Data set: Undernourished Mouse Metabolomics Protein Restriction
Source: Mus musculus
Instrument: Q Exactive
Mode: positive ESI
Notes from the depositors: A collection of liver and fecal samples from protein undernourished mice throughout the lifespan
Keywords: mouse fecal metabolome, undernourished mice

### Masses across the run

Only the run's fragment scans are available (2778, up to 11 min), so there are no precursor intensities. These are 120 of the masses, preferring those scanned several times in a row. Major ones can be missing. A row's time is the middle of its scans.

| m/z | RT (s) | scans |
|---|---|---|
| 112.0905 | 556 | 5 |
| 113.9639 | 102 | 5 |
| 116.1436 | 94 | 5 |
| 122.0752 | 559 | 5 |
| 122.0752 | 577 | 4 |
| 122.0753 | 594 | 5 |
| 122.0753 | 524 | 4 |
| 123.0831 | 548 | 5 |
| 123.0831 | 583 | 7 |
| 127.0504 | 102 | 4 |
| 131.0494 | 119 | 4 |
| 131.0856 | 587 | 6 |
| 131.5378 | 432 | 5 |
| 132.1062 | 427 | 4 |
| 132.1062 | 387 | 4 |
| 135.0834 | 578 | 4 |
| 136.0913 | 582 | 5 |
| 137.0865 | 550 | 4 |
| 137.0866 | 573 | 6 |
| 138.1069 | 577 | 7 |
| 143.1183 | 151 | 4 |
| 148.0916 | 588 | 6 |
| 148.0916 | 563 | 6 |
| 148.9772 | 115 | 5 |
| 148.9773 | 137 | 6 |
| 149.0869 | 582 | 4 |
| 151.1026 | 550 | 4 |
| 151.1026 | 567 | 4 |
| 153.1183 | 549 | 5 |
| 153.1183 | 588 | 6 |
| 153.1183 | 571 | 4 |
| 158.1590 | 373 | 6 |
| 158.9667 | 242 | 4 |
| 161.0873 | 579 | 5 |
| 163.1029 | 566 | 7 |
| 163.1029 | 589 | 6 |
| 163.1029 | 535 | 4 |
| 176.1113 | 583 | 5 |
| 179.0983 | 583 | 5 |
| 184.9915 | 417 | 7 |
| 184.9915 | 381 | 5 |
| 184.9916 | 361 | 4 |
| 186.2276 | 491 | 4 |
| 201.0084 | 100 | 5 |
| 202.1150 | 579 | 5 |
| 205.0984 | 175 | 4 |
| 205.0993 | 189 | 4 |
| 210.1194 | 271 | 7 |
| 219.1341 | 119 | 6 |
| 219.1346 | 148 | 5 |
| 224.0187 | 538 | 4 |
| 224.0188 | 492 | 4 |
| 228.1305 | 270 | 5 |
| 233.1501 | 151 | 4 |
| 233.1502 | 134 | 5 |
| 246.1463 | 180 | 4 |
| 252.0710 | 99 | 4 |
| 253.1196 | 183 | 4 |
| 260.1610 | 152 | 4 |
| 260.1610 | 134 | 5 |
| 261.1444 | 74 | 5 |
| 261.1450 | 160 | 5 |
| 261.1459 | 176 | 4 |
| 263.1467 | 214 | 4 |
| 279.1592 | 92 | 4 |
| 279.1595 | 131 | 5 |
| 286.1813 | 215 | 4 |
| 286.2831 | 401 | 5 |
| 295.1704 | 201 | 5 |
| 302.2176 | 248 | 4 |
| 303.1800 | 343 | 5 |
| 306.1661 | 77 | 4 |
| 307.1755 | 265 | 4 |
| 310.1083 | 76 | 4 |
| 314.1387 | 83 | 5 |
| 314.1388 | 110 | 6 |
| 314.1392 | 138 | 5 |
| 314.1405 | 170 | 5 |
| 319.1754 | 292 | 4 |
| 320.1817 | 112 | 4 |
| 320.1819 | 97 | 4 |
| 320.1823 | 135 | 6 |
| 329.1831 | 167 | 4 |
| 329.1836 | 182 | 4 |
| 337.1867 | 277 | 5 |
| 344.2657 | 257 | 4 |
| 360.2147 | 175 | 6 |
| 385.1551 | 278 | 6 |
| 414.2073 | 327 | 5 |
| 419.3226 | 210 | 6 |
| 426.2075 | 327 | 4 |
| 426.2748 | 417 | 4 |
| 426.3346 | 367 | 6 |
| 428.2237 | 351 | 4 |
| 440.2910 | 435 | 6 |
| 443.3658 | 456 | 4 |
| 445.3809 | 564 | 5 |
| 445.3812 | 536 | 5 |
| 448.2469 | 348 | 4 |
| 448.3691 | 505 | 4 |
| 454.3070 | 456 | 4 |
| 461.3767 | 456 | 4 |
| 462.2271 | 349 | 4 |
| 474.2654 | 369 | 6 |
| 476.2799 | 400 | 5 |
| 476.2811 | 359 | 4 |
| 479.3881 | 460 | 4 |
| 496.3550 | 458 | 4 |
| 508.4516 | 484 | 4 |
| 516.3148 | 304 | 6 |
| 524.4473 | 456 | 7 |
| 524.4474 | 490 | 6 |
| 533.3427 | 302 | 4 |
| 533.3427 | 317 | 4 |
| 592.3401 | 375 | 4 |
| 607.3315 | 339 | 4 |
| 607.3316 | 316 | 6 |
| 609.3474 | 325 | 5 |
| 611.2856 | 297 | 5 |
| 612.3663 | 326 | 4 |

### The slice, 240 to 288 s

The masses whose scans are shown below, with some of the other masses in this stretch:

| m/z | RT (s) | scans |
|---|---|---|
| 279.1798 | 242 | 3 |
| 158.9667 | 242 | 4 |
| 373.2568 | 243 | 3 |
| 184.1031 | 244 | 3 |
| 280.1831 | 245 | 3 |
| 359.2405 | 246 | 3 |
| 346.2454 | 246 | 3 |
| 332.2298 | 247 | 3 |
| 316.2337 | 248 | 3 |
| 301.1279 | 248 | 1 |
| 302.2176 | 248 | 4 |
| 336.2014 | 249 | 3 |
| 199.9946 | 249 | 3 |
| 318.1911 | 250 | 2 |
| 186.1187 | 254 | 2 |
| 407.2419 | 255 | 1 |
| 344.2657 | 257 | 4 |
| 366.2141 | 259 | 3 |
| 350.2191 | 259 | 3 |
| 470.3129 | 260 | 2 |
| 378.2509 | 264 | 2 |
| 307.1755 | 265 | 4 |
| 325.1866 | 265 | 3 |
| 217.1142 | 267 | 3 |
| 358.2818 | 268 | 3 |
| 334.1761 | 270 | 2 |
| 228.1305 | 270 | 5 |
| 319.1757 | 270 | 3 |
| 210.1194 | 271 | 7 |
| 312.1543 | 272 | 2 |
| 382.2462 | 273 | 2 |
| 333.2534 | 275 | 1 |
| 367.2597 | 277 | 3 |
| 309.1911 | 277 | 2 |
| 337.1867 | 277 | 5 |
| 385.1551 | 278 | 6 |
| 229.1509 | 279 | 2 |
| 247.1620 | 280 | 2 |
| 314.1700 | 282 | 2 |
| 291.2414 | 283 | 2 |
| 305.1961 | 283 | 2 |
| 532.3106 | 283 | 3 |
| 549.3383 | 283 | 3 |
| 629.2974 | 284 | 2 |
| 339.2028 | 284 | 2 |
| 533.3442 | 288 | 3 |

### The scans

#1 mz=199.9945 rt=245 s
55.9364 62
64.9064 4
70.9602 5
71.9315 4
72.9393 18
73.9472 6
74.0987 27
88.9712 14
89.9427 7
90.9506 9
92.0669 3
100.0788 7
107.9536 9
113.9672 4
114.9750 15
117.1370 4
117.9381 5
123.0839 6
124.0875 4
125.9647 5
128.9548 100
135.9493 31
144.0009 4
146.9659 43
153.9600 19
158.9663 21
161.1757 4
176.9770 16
Reads as inorganic or metal-containing ion.

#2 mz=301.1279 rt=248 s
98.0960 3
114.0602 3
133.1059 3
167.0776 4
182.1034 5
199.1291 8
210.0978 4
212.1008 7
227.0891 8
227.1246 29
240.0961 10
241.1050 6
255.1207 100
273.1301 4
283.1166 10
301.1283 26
Tentative composition C14H21O7+. This scan alone may not settle the call.

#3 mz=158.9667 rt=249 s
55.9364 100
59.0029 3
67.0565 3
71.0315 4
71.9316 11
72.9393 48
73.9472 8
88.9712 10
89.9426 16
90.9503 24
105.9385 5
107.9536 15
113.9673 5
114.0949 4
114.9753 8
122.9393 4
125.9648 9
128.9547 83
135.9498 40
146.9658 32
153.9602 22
Reads as salt cluster ion.

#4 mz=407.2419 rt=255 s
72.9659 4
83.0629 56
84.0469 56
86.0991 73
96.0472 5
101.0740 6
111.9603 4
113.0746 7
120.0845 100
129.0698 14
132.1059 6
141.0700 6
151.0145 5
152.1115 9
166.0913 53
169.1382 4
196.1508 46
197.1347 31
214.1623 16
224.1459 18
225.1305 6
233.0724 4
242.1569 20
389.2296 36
Precursor loses H2O to 389.2296. Low-mass fragments fit 141.0700 C11H9+, 129.0698 C10H9+. Formula: undetermined. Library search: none.

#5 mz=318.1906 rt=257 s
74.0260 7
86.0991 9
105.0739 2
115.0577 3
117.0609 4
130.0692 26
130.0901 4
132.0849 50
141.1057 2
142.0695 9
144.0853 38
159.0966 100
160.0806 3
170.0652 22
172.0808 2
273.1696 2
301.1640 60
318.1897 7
Tentative composition C15H28NO6+. This spectrum alone may not be enough to confirm it. Much of the strong signal is not assigned to this ion.

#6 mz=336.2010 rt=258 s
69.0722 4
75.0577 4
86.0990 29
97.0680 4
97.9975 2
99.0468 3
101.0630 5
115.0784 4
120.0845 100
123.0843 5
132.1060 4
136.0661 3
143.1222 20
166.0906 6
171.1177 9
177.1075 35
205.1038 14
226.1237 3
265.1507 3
Tentative composition C15H30NO7+. This scan alone may not settle the call. Much of the strong signal is not assigned to this ion.

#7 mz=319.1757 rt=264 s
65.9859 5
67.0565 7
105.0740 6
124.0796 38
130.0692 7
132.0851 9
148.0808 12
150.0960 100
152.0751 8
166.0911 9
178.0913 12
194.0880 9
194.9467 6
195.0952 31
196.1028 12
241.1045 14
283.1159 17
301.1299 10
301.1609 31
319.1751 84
Tentative composition C15H27O7+. Another ion of the same compound would help confirm this. Much of the strong signal is not assigned to this ion.

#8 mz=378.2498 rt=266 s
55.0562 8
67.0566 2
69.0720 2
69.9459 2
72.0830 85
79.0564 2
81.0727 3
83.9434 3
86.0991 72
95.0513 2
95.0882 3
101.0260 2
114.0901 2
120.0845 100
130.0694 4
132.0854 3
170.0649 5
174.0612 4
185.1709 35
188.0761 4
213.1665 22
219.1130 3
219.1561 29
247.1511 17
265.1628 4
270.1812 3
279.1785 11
Tentative composition C18H36NO7+. This scan alone may not settle the call. Much of the strong signal is not assigned to this ion.

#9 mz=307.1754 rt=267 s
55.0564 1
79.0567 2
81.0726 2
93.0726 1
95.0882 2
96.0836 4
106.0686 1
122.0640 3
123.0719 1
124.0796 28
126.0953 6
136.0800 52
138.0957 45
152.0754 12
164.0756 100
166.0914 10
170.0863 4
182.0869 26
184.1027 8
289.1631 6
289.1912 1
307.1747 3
Tentative composition C14H27O7+. Another ion of the same compound would help confirm this. Much of the strong signal is not assigned to this ion.

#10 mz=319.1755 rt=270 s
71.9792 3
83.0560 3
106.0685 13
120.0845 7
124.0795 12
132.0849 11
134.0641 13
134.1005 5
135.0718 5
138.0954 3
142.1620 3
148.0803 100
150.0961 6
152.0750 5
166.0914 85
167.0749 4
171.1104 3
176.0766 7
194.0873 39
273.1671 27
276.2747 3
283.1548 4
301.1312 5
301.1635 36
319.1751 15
Tentative composition C15H27O7+. Another ion of the same compound would help confirm this. Much of the strong signal is not assigned to this ion.

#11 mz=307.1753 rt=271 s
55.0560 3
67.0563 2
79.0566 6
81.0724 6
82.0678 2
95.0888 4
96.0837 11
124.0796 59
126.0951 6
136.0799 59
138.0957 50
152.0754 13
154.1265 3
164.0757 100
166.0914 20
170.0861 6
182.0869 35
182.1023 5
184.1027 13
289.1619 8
Tentative composition C14H27O7+. Another ion of the same compound would help confirm this. Much of the strong signal is not assigned to this ion.

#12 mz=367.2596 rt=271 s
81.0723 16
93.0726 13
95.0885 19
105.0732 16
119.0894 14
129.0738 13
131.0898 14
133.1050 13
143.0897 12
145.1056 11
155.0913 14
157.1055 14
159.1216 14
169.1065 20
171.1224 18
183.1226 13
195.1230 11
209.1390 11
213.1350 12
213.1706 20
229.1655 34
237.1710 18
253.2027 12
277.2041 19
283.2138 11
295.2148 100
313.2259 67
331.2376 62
Precursor loses 2 H2O to 331.2376. Tentative formulas, best first: C20H35N2O4+, score 0.16. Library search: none.

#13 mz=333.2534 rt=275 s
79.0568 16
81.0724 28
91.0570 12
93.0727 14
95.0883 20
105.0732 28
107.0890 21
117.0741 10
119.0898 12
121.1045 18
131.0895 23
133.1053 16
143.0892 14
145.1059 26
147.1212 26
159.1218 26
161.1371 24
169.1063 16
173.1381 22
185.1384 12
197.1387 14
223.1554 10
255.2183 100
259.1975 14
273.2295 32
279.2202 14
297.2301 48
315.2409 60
Tentative composition C20H33N2O2+. Much of the strong signal is not assigned to this ion.

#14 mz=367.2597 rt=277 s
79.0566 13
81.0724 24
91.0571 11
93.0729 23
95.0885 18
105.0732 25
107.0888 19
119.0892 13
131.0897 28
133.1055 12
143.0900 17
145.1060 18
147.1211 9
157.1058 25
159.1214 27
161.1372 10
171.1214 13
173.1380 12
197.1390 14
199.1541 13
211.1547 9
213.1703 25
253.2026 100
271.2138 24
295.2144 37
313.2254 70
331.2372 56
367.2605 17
Precursor loses 2 H2O to 331.2372. Tentative formulas, best first: C20H35N2O4+, score 0.55. The first would be C20H34N2O4 as [M+H]+. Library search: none.

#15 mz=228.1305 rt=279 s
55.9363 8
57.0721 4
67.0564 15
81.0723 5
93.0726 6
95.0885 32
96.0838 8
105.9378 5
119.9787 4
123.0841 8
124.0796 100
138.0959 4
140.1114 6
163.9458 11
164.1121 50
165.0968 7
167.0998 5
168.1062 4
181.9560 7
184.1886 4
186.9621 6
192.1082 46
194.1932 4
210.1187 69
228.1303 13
Precursor loses H2O to 210.1187, 2 H2O to 192.1082. Formula: undetermined. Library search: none.

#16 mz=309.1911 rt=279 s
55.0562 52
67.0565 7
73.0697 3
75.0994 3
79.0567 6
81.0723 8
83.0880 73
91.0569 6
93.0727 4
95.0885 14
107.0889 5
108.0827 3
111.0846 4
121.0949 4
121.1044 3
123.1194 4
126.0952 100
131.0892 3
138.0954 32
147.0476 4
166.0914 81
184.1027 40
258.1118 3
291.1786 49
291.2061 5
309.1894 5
Tentative composition C14H29O7+. This spectrum alone may not be enough to confirm it. Much of the strong signal is not assigned to this ion.

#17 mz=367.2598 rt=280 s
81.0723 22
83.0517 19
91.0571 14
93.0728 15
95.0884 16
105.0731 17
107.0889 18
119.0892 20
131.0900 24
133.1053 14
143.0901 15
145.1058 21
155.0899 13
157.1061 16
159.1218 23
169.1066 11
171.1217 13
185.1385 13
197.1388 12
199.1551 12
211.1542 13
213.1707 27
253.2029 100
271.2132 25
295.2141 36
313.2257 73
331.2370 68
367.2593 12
Precursor loses 2 H2O to 331.2370. Tentative formulas, best first: C20H35N2O4+, score 0.62. The first would be C20H34N2O4 as [M+H]+. If C20H35N2O4+: fragments: 331.2370 C20H31N2O2+, 313.2257 C20H29N2O+. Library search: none.

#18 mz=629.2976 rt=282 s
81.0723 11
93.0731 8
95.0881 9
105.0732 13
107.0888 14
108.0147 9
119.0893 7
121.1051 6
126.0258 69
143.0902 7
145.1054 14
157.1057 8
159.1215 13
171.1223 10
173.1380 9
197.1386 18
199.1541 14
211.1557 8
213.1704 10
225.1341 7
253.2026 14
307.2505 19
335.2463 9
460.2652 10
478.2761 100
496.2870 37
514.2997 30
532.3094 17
Tentative composition C33H42N4NaO7+. Another ion of the same compound would help confirm this.

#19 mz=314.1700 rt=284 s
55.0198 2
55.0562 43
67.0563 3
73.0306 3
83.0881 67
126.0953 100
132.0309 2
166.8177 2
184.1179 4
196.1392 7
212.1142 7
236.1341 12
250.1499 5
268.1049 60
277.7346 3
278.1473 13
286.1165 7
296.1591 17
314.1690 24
Precursor loses H2O to 296.1591, 2 H2O to 278.1473. Formula: undetermined. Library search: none.

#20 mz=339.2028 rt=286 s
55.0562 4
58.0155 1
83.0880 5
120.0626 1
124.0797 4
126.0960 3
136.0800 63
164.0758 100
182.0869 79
Tentative composition C16H27N4O4+. Another ion of the same compound would help confirm this. Much of the strong signal is not assigned to this ion.

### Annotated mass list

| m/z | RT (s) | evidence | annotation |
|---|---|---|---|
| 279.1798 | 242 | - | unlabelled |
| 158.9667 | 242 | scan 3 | probably a salt cluster ion |
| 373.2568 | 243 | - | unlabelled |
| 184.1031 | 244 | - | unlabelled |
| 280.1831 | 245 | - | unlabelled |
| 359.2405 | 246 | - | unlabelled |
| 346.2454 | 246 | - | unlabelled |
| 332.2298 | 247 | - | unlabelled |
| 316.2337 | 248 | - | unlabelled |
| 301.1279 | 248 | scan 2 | tentatively C14H21O7+ |
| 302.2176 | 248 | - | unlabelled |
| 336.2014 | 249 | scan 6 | tentatively C15H30NO7+ (the spectrum may be mixed) |
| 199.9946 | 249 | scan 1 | probably an inorganic or metal-containing ion |
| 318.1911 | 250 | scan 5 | tentatively C15H28NO6+ (the spectrum may be mixed) |
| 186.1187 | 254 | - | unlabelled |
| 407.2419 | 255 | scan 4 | unlabelled |
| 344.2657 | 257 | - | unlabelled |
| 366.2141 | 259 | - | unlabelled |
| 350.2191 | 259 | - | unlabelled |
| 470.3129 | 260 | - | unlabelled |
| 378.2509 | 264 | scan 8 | tentatively C18H36NO7+ (the spectrum may be mixed) |
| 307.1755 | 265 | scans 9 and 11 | tentatively C14H27O7+ (the spectrum may be mixed) |
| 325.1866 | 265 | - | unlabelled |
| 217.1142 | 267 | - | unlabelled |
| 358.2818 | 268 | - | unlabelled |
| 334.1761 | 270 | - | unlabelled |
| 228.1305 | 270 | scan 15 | unlabelled |
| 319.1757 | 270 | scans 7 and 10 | tentatively C15H27O7+ (the spectrum may be mixed) |
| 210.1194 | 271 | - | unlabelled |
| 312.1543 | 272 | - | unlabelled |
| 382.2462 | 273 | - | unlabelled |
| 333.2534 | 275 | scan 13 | tentatively C20H33N2O2+ (the spectrum may be mixed) |
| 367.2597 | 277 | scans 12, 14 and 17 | unlabelled |
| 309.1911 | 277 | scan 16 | tentatively C14H29O7+ (the spectrum may be mixed) |
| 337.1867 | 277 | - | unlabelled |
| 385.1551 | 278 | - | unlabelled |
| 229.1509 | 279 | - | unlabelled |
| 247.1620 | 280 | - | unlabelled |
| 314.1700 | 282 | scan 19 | unlabelled |
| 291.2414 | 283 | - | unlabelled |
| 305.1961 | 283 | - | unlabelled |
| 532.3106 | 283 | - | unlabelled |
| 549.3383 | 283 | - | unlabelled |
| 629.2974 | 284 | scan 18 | tentatively C33H42N4NaO7+ |
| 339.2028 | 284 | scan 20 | tentatively C16H27N4O4+ (the spectrum may be mixed) |
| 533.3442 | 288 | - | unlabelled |